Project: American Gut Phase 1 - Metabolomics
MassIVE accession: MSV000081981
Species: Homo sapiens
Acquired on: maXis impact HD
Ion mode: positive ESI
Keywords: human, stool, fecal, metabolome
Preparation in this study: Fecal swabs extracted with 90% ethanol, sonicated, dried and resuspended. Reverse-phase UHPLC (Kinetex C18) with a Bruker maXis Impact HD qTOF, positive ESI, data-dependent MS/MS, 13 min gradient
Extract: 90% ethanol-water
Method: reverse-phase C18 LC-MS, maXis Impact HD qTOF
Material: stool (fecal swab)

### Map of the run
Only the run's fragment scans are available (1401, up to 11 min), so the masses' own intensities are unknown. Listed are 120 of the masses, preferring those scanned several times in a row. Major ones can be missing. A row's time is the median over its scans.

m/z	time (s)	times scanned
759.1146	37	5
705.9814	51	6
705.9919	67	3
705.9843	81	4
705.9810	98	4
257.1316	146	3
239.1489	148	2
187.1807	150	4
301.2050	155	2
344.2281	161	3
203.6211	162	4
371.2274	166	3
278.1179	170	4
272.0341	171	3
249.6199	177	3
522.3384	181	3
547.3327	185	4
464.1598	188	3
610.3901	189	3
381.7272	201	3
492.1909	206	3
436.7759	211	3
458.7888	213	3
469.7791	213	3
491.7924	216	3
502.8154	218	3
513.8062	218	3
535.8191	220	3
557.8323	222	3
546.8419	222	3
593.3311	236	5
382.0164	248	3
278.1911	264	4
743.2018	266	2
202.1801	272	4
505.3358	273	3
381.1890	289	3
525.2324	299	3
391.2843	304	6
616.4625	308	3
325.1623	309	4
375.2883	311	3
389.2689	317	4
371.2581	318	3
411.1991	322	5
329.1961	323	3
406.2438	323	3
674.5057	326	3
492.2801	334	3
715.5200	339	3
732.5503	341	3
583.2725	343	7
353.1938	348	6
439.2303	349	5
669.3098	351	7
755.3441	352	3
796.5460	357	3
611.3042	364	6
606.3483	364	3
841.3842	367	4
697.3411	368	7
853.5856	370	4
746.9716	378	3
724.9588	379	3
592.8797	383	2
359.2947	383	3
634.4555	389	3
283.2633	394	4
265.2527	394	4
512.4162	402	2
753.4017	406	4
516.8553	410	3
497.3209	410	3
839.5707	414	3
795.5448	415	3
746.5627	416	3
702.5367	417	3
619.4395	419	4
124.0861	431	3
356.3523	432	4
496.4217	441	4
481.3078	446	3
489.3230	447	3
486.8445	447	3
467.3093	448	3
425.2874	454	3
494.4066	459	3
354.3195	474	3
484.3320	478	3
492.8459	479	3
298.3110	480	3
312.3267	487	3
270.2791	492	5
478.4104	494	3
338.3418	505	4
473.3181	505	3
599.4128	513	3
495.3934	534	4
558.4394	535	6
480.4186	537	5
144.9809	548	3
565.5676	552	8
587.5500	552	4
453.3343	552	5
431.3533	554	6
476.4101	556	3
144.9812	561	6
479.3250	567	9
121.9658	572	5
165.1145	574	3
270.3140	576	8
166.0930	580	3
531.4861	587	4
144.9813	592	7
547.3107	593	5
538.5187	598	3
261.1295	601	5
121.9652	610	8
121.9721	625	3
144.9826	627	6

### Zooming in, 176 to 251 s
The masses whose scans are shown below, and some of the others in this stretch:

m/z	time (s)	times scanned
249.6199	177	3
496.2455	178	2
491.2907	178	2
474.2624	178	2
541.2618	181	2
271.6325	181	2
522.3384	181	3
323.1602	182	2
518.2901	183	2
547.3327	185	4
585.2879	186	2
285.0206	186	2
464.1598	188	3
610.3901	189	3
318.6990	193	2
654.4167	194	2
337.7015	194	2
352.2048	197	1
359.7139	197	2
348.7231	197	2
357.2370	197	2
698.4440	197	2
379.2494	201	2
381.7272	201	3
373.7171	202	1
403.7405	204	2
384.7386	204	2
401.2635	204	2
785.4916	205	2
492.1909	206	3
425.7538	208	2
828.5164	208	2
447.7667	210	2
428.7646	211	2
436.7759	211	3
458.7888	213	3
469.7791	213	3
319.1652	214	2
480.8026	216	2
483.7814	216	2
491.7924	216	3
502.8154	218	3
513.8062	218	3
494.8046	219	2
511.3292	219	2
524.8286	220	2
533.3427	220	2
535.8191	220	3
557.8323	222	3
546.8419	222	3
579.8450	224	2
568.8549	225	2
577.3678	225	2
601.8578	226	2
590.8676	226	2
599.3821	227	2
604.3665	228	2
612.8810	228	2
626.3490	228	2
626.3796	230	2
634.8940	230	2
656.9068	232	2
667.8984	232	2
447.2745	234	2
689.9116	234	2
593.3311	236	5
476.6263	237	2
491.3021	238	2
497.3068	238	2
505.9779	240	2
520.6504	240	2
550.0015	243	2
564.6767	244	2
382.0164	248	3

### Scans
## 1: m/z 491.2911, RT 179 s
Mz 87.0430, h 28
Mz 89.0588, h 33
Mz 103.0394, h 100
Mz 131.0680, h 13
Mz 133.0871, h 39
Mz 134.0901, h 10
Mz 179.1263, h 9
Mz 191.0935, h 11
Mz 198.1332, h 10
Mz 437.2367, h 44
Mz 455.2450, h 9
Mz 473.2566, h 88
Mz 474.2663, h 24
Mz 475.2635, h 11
Best ion formula, uncertain: C28H44O5P+. This spectrum alone may not be enough to confirm it.

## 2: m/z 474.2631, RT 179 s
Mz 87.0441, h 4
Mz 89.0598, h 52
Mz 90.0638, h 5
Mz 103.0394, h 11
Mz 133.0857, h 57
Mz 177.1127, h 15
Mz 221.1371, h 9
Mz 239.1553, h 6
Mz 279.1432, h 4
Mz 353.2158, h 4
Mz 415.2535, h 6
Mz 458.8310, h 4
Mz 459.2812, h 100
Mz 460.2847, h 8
Fragments with one fitting formula: 103.0394 C4H7O3+, 89.0598 C4H9O2+. Commonly read as 89.0598 (polyethylene glycol unit), though other structures fit. Formula: undetermined. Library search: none.

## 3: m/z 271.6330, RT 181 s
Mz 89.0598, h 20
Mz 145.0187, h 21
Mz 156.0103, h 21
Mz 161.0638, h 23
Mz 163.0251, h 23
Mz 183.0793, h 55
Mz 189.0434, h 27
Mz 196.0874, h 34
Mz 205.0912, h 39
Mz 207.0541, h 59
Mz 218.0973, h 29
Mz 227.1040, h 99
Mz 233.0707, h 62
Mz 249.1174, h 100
Formula: undetermined. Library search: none.

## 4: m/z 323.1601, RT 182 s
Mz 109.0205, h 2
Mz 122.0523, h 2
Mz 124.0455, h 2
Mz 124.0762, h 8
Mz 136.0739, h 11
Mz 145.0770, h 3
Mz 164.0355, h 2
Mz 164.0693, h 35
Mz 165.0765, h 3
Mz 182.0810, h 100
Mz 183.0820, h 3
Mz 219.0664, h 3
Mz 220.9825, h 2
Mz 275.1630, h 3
C16H23N2O5+; most likely C16H22N2O5 as [M+H]+. No structure assigned. Class: Carboxylic acids and derivatives. This scan alone may not settle the call.
Peak formulas, by exact mass:
- 124.0762 C7H10NO+
- 164.0693 C9H10NO2+
- 182.0810 C9H12NO3+
Structure candidates for C16H22N2O5 [M+H]+, most likely first:
- CCOC(=O)C(Cc1ccccc1)NC(=O)CCC(N)C(=O)O (in silico) 0.13
- not listed 0.87

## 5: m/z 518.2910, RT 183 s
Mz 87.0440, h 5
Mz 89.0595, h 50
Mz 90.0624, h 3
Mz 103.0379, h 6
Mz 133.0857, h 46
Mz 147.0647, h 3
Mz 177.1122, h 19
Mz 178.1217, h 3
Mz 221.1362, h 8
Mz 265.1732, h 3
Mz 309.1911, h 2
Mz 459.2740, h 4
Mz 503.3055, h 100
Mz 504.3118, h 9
Fragments with one fitting formula: 103.0379 C4H7O3+, 89.0595 C4H9O2+. Commonly read as 89.0595 (polyethylene glycol unit), though other structures fit. Formula: undetermined. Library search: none.

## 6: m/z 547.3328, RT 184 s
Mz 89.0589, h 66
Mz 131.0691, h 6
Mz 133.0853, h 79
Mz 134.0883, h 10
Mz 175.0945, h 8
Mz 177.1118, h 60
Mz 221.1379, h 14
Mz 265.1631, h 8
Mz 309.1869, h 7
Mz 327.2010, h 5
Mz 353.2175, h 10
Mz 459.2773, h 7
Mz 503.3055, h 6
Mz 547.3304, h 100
[M+H]+ of C24H50O13, probably dodecaethylene glycol, OCCOCCOCCOCCOCCOCCOCCOCCOCCOCCOCCOCCO.
Peak formulas, by exact mass:
- 89.0589 C4H9O2+ (*CCOCCO)
- 131.0691 C6H11O3+
- 221.1379 C10H21O5+ (*CCOCCOCCOCCOCCO)
- 265.1631 C12H25O6+ (*CCOCCOCCOCCOCCOCCO)
- 327.2010 C14H31O8+ (*OCCOCCOCCOCCOCCOCCOCCO)
- 353.2175 C16H33O8+ (*CCOCCOCCOCCOCCOCCOCCOCCO)
- 459.2773 C20H43O11+ (*OCCOCCOCCOCCOCCOCCOCCOCCOCCOCCO)
- 503.3055 C22H47O12+ (loss of C2H4O)
- 547.3304 C24H51O13+ (precursor)
Structure candidates for C24H50O13 [M+H]+, most likely first:
- dodecaethylene glycol, OCCOCCOCCOCCOCCOCCOCCOCCOCCOCCOCCOCCO 0.71
- not listed 0.29

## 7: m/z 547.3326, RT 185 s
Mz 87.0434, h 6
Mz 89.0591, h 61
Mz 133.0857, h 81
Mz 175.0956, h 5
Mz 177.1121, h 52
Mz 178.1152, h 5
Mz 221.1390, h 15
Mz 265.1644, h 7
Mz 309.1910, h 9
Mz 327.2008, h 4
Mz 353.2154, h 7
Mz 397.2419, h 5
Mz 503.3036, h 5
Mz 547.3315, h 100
[M+H]+ of C24H50O13, probably dodecaethylene glycol, OCCOCCOCCOCCOCCOCCOCCOCCOCCOCCOCCOCCO. Class: Organooxygen compounds.
Peak formulas, by exact mass:
- 87.0434 C4H7O2+
- 89.0591 C4H9O2+ (*CCOCCO)
- 175.0956 C8H15O4+
- 221.1390 C10H21O5+ (*CCOCCOCCOCCOCCO)
- 265.1644 C12H25O6+ (*CCOCCOCCOCCOCCOCCO)
- 309.1910 C14H29O7+ (*CCOCCOCCOCCOCCOCCOCCO)
- 327.2008 C14H31O8+ (*OCCOCCOCCOCCOCCOCCOCCO)
- 353.2154 C16H33O8+ (*CCOCCOCCOCCOCCOCCOCCOCCO)
- 397.2419 C18H37O9+ (*CCOCCOCCOCCOCCOCCOCCOCCOCCO)
- 503.3036 C22H47O12+ (loss of C2H4O)
- 547.3315 C24H51O13+ (precursor)
Structure candidates for C24H50O13 [M+H]+, most likely first:
- dodecaethylene glycol, OCCOCCOCCOCCOCCOCCOCCOCCOCCOCCOCCOCCO 0.71
- not listed 0.29

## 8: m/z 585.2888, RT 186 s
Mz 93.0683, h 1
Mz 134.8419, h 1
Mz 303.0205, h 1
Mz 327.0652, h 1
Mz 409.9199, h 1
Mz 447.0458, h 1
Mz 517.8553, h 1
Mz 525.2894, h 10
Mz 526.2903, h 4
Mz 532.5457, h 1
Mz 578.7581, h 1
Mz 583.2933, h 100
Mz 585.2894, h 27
Appears at about the same time as scan 6, and together they fit one molecule, C24H50O13, as [M+H]+ there and [M+K]+ here. That would make the ion C24H50KO13+.

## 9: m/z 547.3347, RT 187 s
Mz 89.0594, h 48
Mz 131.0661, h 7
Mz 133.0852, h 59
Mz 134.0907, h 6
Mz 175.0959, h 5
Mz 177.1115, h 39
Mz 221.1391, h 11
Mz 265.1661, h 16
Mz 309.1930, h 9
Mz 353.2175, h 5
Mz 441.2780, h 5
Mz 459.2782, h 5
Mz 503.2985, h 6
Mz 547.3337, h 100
Tentatively dodecaethylene glycol, OCCOCCOCCOCCOCCOCCOCCOCCOCCOCCOCCOCCO (C24H50O13, [M+H]+). Class: Organooxygen compounds.
Peak formulas, by exact mass:
- 89.0594 C4H9O2+
- 175.0959 C8H15O4+
- 221.1391 C10H21O5+
- 353.2175 C16H33O8+
- 459.2782 C20H43O11+ (loss of C4H8O2)
- 547.3337 C24H51O13+ (precursor)
Structure candidates for C24H50O13 [M+H]+, most likely first:
- dodecaethylene glycol, OCCOCCOCCOCCOCCOCCOCCOCCOCCOCCOCCOCCO 0.69
- not listed 0.31

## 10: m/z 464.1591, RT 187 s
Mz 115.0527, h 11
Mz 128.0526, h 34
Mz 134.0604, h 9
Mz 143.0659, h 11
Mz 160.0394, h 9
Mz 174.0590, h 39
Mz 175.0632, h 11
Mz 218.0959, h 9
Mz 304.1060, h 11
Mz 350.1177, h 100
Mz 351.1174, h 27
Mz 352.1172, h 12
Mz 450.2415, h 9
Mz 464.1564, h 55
C20H26N5O6S+; most likely C20H25N5O6S as [M+H]+. No structure assigned. Class: Carboxylic acids and derivatives.
Peak formulas, by exact mass:
- 128.0526 C6H10NS+
- 134.0604 C8H8NO+
- 160.0394 C9H6NO2+
- 174.0590 C7H12NO2S+
- 351.1174 C14H17N5O6+•
- 464.1564 C20H26N5O6S+ (precursor)
Structure candidates for C20H25N5O6S [M+H]+, most likely first:
- CC1(C)SC(CNC(=O)C(NC(=O)N2CCNC(=O)C2=O)c2ccccc2)NC1C(=O)O (in silico) 0.19
- not listed 0.81

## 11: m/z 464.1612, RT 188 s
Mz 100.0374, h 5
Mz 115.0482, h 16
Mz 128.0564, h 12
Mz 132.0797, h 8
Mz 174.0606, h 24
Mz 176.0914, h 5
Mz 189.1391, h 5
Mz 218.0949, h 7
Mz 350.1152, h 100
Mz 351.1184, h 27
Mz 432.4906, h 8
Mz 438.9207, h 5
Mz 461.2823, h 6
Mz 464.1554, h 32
Best ion formula, uncertain: C20H26N5O6S+.
Peak formulas, by exact mass:
- 132.0797 C9H10N+
- 176.0914 C7H14NO4+
- 189.1391 C12H17N2+
- 350.1152 C16H20N3O4S+
- 464.1554 C20H26N5O6S+ (precursor)
Structure candidates for C20H25N5O6S [M+H]+, most likely first:
- CC1(C)SC(CNC(=O)C(NC(=O)N2CCNC(=O)C2=O)c2ccccc2)NC1C(=O)O (in silico) 0.11
- not listed 0.89

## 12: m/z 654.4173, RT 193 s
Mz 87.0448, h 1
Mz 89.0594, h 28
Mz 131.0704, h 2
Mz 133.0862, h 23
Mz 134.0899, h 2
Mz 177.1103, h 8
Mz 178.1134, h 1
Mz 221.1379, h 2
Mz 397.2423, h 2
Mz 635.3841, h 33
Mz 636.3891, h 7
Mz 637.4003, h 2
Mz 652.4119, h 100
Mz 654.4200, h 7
Tentatively HO-PEG14-OH, OCCOCCOCCOCCOCCOCCOCCOCCOCCOCCOCCOCCOCCOCCO (C28H58O15, [M+NH4]+). The selected precursor is its M+2 isotope peak.

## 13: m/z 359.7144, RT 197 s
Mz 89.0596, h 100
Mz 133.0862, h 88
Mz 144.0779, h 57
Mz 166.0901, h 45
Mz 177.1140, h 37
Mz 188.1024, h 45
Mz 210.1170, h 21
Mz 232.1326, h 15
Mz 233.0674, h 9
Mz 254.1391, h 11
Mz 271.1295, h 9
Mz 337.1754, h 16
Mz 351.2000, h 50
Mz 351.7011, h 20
Fragments with one fitting formula: 89.0596 C4H9O2+. Commonly read as 89.0596 (polyethylene glycol unit), though other structures fit. Formula: undetermined. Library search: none.

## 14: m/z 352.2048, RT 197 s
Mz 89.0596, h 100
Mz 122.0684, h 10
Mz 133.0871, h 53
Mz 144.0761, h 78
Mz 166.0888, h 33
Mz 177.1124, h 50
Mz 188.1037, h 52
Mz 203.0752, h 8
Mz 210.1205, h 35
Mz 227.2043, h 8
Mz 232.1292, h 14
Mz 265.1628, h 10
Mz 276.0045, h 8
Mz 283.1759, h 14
Fragments with one fitting formula: 144.0761 C5H10N3O2+, 89.0596 C4H9O2+. Commonly read as 89.0596 (polyethylene glycol unit), though other structures fit. Formula: undetermined. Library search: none.

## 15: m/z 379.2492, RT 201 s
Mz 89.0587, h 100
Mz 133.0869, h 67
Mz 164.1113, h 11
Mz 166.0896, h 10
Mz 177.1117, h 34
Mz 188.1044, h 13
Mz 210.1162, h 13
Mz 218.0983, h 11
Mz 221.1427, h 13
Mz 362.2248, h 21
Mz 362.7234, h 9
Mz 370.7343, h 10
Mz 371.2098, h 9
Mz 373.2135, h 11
Best ion formula, uncertain: C22H35O5+. This scan alone may not settle the call.

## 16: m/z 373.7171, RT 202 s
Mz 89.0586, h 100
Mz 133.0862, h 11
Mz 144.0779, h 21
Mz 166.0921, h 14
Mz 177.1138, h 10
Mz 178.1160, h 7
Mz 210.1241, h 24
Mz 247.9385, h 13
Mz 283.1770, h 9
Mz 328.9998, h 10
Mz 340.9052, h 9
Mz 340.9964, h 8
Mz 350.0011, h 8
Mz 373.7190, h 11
Fragments with one fitting formula: 89.0586 C4H9O2+. Commonly read as 89.0586 (polyethylene glycol unit), though other structures fit. Formula: undetermined. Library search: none.

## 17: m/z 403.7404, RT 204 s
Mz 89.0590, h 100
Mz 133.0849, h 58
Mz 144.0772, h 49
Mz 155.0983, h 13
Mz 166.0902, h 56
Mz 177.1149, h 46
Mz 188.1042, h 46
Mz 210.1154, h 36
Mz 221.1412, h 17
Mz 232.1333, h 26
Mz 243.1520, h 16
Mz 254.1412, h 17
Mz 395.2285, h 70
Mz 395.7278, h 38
Fragments with one fitting formula: 89.0590 C4H9O2+. Commonly read as 89.0590 (polyethylene glycol unit), though other structures fit. Formula: undetermined. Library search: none.

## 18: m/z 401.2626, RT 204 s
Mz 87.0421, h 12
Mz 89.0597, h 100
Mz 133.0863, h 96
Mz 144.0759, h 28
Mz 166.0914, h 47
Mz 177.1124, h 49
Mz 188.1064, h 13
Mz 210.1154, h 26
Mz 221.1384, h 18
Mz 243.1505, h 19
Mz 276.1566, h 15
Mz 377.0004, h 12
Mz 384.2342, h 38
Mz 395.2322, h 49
Best ion formula, uncertain: C20H37N2O6+. This scan alone may not settle the call.
Peak formulas, by exact mass:
- 89.0597 C4H9O2+
- 188.1064 C12H14NO+
- 210.1154 C14H14N2+•
- 221.1384 C10H21O5+

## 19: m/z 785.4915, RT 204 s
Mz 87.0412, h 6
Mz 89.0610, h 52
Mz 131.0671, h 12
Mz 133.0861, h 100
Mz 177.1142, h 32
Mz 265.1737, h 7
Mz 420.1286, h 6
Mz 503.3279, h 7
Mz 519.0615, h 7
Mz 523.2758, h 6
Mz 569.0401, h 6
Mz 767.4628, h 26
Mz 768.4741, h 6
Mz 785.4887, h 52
Best ion formula, uncertain: C34H74NO18+. The selected precursor is its M+1 isotope peak.

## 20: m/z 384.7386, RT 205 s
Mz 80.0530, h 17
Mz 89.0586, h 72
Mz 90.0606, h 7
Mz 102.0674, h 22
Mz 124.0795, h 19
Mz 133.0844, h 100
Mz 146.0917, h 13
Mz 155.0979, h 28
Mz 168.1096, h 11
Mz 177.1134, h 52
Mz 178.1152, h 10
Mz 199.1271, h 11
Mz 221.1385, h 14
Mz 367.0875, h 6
Fragments with one fitting formula: 146.0917 C5H12N3O2+, 89.0586 C4H9O2+. Commonly read as 89.0586 (polyethylene glycol unit), though other structures fit. Formula: undetermined. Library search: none.

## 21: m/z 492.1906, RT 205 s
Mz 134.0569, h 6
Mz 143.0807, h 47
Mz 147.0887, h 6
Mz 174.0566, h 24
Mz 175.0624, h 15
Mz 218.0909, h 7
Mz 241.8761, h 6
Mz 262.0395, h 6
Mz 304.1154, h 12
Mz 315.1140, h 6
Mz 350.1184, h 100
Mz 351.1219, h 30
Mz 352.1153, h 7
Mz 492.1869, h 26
[M+H]+ of C22H29N5O6S, probably CCN1CCN(C(=O)NC(C(=O)NCC2NC(C(=O)O)C(C)(C)S2)c2ccccc2)C(=O)C1=O. Class: Carboxylic acids and derivatives.
Peak formulas, by exact mass:
- 143.0807 C6H11N2O2+ (*N1CCN(CC)C(=O)C1=O)
- 175.0624 C10H9NO2+•
- 218.0909 C11H12N3O2+
- 304.1154 C20H18NS+
- 352.1153 C20H18NO5+
- 492.1869 C22H30N5O6S+ (precursor)
Structure candidates for C22H29N5O6S [M+H]+, most likely first:
- CCN1CCN(C(=O)NC(C(=O)NCC2NC(C(=O)O)C(C)(C)S2)c2ccccc2)C(=O)C1=O 0.73
- not listed 0.27

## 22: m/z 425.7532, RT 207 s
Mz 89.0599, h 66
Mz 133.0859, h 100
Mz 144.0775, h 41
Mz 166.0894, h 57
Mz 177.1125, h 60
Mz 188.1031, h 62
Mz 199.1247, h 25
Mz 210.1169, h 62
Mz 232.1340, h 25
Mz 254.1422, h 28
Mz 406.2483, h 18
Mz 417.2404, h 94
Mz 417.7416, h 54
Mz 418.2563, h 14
Fragments with one fitting formula: 89.0599 C4H9O2+. Commonly read as 89.0599 (polyethylene glycol unit), though other structures fit. Formula: undetermined. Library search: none.

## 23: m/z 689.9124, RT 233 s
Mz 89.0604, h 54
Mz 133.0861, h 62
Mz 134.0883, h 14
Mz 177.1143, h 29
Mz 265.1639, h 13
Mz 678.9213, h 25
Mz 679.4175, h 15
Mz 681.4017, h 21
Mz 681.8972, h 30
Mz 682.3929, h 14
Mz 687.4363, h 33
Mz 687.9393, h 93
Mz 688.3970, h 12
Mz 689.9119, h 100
Fragments with one fitting formula: 89.0604 C4H9O2+. Commonly read as 89.0604 (polyethylene glycol unit), though other structures fit. Formula: undetermined. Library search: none.

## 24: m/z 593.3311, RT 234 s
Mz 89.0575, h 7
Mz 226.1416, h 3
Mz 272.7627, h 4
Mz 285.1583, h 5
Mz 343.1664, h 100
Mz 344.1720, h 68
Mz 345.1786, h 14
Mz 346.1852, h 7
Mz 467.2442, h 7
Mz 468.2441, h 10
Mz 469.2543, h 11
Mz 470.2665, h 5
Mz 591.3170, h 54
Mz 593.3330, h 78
C33H45N4O6+; most likely C33H44N4O6 as [M+H]+. No structure assigned.
Peak formulas, by exact mass:
- 285.1583 C17H21N2O2+
- 343.1664 C19H23N2O4+
- 344.1720 C19H24N2O4+•
- 345.1786 C19H25N2O4+
- 469.2543 C26H35N3O5+•
- 593.3330 C33H45N4O6+ (precursor)
Structure candidates for C33H44N4O6 [M+H]+, most likely first:
- CCC1=C(C)C(=O)NC1CC1=NC(=Cc2[nH]c(CC3NC(=O)C(CC)C3C)c(C)c2CCC(=O)O)C(CCC(=O)O)=C1C (in silico) 0.12
- CCC=C(C)C(Cc1[nH]c(C=C2N=C(CC3NC(=O)C(C)=C3CC)C(C)=C2CCC(=O)O)c(CCC(=O)O)c1C)NC=O 0.04
- not listed 0.84

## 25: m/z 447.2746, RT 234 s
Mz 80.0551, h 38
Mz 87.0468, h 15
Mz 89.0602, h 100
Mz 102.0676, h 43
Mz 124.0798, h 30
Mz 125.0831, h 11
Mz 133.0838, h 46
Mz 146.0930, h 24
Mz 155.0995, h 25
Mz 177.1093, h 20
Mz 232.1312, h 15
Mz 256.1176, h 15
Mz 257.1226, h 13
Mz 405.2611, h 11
Best ion formula, uncertain: C26H39O6+. Much of the strong signal is not assigned to this ion.

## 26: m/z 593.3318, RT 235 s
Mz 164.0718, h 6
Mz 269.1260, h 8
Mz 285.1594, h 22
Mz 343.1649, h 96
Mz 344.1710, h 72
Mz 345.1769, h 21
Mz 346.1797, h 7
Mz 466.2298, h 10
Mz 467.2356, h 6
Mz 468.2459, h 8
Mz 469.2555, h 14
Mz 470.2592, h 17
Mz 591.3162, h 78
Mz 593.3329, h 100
C33H45N4O6+; most likely C33H44N4O6 as [M+H]+. No structure assigned.
Peak formulas, by exact mass:
- 285.1594 C17H21N2O2+
- 343.1649 C19H23N2O4+
- 344.1710 C19H24N2O4+•
- 466.2298 C26H32N3O5+
- 468.2459 C26H34N3O5+
- 469.2555 C28H37O6+
- 593.3329 C33H45N4O6+ (precursor)
Structure candidates for C33H44N4O6 [M+H]+, most likely first:
- CCC1=C(C)C(=O)NC1CC1=NC(=Cc2[nH]c(CC3NC(=O)C(CC)C3C)c(C)c2CCC(=O)O)C(CCC(=O)O)=C1C (in silico) 0.12
- CCC=C(C)C(Cc1[nH]c(C=C2N=C(CC3NC(=O)C(C)=C3CC)C(C)=C2CCC(=O)O)c(CCC(=O)O)c1C)NC=O 0.04
- not listed 0.84

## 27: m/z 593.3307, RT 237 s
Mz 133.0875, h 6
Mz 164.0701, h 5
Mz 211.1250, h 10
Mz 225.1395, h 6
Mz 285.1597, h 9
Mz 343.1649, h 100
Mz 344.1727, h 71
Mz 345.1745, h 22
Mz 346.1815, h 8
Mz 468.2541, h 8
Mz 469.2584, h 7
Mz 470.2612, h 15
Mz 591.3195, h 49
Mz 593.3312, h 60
C33H45N4O6+; most likely C33H44N4O6 as [M+H]+. No structure assigned. Class: Tetrapyrroles and derivatives.
Peak formulas, by exact mass:
- 164.0701 C9H10NO2+
- 225.1395 C15H17N2+
- 285.1597 C17H21N2O2+
- 343.1649 C19H23N2O4+
- 344.1727 C19H24N2O4+•
- 346.1815 C23H24NO2+
- 468.2541 C31H34NO3+
- 469.2584 C28H37O6+
- 470.2612 C26H36N3O5+
- 593.3312 C33H45N4O6+ (precursor)
Structure candidates for C33H44N4O6 [M+H]+, most likely first:
- CCC1=C(C)C(=O)NC1CC1=NC(=Cc2[nH]c(CC3NC(=O)C(CC)C3C)c(C)c2CCC(=O)O)C(CCC(=O)O)=C1C (in silico) 0.12
- CCC=C(C)C(Cc1[nH]c(C=C2N=C(CC3NC(=O)C(C)=C3CC)C(C)=C2CCC(=O)O)c(CCC(=O)O)c1C)NC=O 0.04
- not listed 0.84

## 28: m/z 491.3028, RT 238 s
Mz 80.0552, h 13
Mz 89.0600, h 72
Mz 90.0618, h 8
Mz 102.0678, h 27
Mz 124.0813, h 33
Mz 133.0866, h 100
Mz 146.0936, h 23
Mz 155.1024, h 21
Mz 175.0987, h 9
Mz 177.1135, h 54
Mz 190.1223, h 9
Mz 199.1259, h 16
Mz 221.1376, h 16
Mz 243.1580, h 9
Fragments with one fitting formula: 89.0600 C4H9O2+. Commonly read as 89.0600 (polyethylene glycol unit), though other structures fit. Formula: undetermined. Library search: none.

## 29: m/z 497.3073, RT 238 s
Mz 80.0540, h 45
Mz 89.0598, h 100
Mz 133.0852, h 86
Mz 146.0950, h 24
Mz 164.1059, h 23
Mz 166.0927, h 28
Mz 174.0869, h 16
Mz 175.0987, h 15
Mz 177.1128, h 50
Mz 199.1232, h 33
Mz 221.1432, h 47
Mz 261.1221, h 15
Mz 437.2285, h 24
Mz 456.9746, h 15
Fragments with one fitting formula: 89.0598 C4H9O2+. Commonly read as 89.0598 (polyethylene glycol unit), though other structures fit. Formula: undetermined. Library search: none.

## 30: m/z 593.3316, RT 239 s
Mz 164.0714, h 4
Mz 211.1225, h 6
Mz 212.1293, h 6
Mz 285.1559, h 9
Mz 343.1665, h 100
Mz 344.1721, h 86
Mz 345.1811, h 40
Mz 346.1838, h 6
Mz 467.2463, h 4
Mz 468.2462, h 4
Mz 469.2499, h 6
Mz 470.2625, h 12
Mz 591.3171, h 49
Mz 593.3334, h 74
C33H45N4O6+; most likely C33H44N4O6 as [M+H]+. No structure assigned.
Peak formulas, by exact mass:
- 211.1225 C14H15N2+
- 285.1559 C12H21N4O4+
- 344.1721 C19H24N2O4+•
- 345.1811 C19H25N2O4+
- 468.2462 C26H34N3O5+
- 469.2499 C30H33N2O3+
- 470.2625 C26H36N3O5+
- 593.3334 C33H45N4O6+ (precursor)
Structure candidates for C33H44N4O6 [M+H]+, most likely first:
- CCC1=C(C)C(=O)NC1CC1=NC(=Cc2[nH]c(CC3NC(=O)C(CC)C3C)c(C)c2CCC(=O)O)C(CCC(=O)O)=C1C (in silico) 0.12
- CCC=C(C)C(Cc1[nH]c(C=C2N=C(CC3NC(=O)C(C)=C3CC)C(C)=C2CCC(=O)O)c(CCC(=O)O)c1C)NC=O 0.04
- not listed 0.84

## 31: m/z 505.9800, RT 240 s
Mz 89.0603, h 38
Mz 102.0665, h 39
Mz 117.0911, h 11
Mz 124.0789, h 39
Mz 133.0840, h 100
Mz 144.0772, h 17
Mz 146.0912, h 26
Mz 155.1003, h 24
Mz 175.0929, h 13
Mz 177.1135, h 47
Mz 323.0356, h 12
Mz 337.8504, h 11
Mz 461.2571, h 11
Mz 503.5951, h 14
Fragments with one fitting formula: 146.0912 C5H12N3O2+, 117.0911 C6H13O2+, 89.0603 C4H9O2+. Commonly read as 89.0603 (polyethylene glycol unit), though other structures fit. Formula: undetermined. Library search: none.

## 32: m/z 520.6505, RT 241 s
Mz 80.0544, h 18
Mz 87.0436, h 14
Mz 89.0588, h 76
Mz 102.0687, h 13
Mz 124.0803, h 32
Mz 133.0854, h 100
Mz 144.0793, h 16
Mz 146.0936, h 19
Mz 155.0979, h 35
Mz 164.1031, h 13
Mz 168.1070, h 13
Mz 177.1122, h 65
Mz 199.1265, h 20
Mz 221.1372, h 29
Fragments with one fitting formula: 89.0588 C4H9O2+, 87.0436 C4H7O2+. Commonly read as 89.0588 (polyethylene glycol unit), though other structures fit. Formula: undetermined. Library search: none.

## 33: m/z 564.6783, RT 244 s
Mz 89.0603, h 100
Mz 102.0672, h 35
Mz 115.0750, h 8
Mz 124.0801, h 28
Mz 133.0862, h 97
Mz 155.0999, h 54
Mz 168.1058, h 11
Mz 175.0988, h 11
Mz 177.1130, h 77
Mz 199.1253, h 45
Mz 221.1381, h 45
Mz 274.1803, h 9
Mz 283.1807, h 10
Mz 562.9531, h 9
Fragments with one fitting formula: 89.0603 C4H9O2+. Commonly read as 89.0603 (polyethylene glycol unit), though other structures fit. Formula: undetermined. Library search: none.

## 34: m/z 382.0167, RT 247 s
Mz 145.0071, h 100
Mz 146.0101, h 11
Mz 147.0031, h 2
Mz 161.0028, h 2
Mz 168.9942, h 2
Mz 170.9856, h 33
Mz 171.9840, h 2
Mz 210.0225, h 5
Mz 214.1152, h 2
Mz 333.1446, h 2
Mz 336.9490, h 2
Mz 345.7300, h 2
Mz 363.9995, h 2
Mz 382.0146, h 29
[M+H]+ of C14H11N3O6S2, probably 5'-Carboxy meloxicam, CN1C(C(=O)Nc2ncc(C(=O)O)s2)=C(O)c2ccccc2S1(=O)=O. Class: Benzothiazines.
Peak formulas, by exact mass:
- 145.0071 C4H5N2O2S+ (*Nc1ncc(C(=O)O)s1)
- 170.9856 C5H3N2O3S+ (*C(=O)Nc1ncc(C(=O)O)s1)
- 210.0225 C9H8NO3S+ (*C1=C(O)c2ccccc2S(=O)(=O)N1C)
- 382.0146 C14H12N3O6S2+ (precursor)
Structure candidates for C14H11N3O6S2 [M+H]+, most likely first:
- 5'-Carboxy meloxicam, CN1C(C(=O)Nc2ncc(C(=O)O)s2)=C(O)c2ccccc2S1(=O)=O 0.78
- not listed 0.22

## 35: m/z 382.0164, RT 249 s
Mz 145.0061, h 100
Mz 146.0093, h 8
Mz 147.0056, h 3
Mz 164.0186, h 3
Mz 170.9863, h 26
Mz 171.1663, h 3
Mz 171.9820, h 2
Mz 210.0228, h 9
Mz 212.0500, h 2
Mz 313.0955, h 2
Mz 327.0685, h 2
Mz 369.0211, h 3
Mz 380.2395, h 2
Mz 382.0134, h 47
[M+H]+ of C14H11N3O6S2, probably 5'-Carboxy meloxicam, CN1C(C(=O)Nc2ncc(C(=O)O)s2)=C(O)c2ccccc2S1(=O)=O. Class: Benzothiazines.
Peak formulas, by exact mass:
- 145.0061 C4H5N2O2S+ (*Nc1ncc(C(=O)O)s1)
- 170.9863 C5H3N2O3S+ (*C(=O)Nc1ncc(C(=O)O)s1)
- 210.0228 C9H8NO3S+ (*C1=C(O)c2ccccc2S(=O)(=O)N1C)
- 382.0134 C14H12N3O6S2+ (precursor)
Structure candidates for C14H11N3O6S2 [M+H]+, most likely first:
- 5'-Carboxy meloxicam, CN1C(C(=O)Nc2ncc(C(=O)O)s2)=C(O)c2ccccc2S1(=O)=O 0.76
- not listed 0.24

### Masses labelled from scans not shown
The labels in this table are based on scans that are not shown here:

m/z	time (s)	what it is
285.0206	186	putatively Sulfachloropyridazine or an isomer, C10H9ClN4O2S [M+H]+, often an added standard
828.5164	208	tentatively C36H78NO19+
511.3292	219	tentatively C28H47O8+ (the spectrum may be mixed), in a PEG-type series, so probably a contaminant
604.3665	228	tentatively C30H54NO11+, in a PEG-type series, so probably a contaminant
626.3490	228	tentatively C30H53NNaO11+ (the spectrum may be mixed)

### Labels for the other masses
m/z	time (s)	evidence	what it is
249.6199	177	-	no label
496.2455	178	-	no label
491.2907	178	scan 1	tentatively C28H44O5P+
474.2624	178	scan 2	no label
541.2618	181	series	likely an ethoxylated polymer, in a series 44.026 Da apart in neutral mass
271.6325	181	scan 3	no label
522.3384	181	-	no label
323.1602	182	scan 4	probably C16H22N2O5 [M+H]+
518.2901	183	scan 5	no label
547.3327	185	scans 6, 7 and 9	likely dodecaethylene glycol, C24H50O13 [M+H]+, usually a lab contaminant
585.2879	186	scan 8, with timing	probably [M+K]+ of the molecule that gives 547.3327 (likely dodecaethylene glycol), usually a lab contaminant
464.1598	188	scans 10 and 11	probably C20H25N5O6S [M+H]+
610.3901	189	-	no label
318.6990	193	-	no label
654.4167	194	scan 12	perhaps an isotope peak of C28H62NO15+
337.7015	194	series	likely an ethoxylated polymer, in a series 44.026 Da apart in neutral mass
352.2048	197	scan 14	no label
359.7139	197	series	likely an ethoxylated polymer, in a series 44.026 Da apart in neutral mass
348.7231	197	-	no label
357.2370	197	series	likely an ethoxylated polymer, in a series 44.026 Da apart in neutral mass
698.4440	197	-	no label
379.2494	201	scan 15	tentatively C22H35O5+, in a PEG-type series, so probably a contaminant
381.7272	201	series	likely an ethoxylated polymer, in a series 44.026 Da apart in neutral mass
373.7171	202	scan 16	no label
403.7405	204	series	likely an ethoxylated polymer, in a series 44.026 Da apart in neutral mass
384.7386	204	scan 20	no label
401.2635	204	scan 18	tentatively C20H37N2O6+
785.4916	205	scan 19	perhaps an isotope peak of C34H74NO18+
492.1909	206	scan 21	likely CCN1CCN(C(=O)NC(C(=O)NCC2NC(C(=O)O)C(C)(C)S2)c2ccccc2)C(=O)C1=O, C22H29N5O6S [M+H]+
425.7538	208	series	likely an ethoxylated polymer, in a series 44.026 Da apart in neutral mass
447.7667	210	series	likely an ethoxylated polymer, in a series 44.026 Da apart in neutral mass
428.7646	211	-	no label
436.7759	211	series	likely an ethoxylated polymer, in a series 44.026 Da apart in neutral mass
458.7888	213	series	likely an ethoxylated polymer, in a series 44.026 Da apart in neutral mass
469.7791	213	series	likely an ethoxylated polymer, in a series 44.026 Da apart in neutral mass
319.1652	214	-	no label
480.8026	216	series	likely an ethoxylated polymer, in a series 44.026 Da apart in neutral mass
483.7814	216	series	likely an ethoxylated polymer, in a series 44.026 Da apart in neutral mass
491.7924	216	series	likely an ethoxylated polymer, in a series 44.026 Da apart in neutral mass
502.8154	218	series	likely an ethoxylated polymer, in a series 44.026 Da apart in neutral mass
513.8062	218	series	likely an ethoxylated polymer, in a series 44.026 Da apart in neutral mass
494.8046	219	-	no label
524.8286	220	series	likely an ethoxylated polymer, in a series 44.026 Da apart in neutral mass
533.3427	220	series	likely an ethoxylated polymer, in a series 44.026 Da apart in neutral mass
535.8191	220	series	likely an ethoxylated polymer, in a series 44.026 Da apart in neutral mass
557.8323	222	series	likely an ethoxylated polymer, in a series 44.026 Da apart in neutral mass
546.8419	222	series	likely an ethoxylated polymer, in a series 44.026 Da apart in neutral mass
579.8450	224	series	likely an ethoxylated polymer, in a series 44.026 Da apart in neutral mass
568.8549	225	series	likely an ethoxylated polymer, in a series 44.026 Da apart in neutral mass
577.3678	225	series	likely an ethoxylated polymer, in a series 44.026 Da apart in neutral mass
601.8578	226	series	likely an ethoxylated polymer, in a series 44.026 Da apart in neutral mass
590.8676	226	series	likely an ethoxylated polymer, in a series 44.026 Da apart in neutral mass
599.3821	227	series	likely an ethoxylated polymer, in a series 44.026 Da apart in neutral mass
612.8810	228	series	likely an ethoxylated polymer, in a series 44.026 Da apart in neutral mass
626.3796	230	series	likely an ethoxylated polymer, in a series 44.026 Da apart in neutral mass
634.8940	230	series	likely an ethoxylated polymer, in a series 44.026 Da apart in neutral mass
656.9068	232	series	likely an ethoxylated polymer, in a series 44.026 Da apart in neutral mass
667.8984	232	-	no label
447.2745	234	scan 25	tentatively C26H39O6+ (the spectrum may be mixed), in a PEG-type series, so probably a contaminant
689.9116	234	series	likely an ethoxylated polymer, in a series 44.026 Da apart in neutral mass
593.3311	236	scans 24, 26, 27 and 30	probably C33H44N4O6 [M+H]+
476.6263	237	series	likely an ethoxylated polymer, in a series 44.026 Da apart in neutral mass
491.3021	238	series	likely an ethoxylated polymer, in a series 44.026 Da apart in neutral mass
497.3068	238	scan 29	no label
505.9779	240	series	likely an ethoxylated polymer, in a series 44.026 Da apart in neutral mass
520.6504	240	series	likely an ethoxylated polymer, in a series 44.026 Da apart in neutral mass
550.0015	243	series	likely an ethoxylated polymer, in a series 44.026 Da apart in neutral mass
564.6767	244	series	likely an ethoxylated polymer, in a series 44.026 Da apart in neutral mass
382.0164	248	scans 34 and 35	likely 5'-Carboxy meloxicam, C14H11N3O6S2 [M+H]+

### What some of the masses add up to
- At 185 s, 2 masses probably come from one molecule, likely dodecaethylene glycol (C24H50O13), usually a lab contaminant: 547.3327 [M+H]+ and 585.2879 [M+K]+.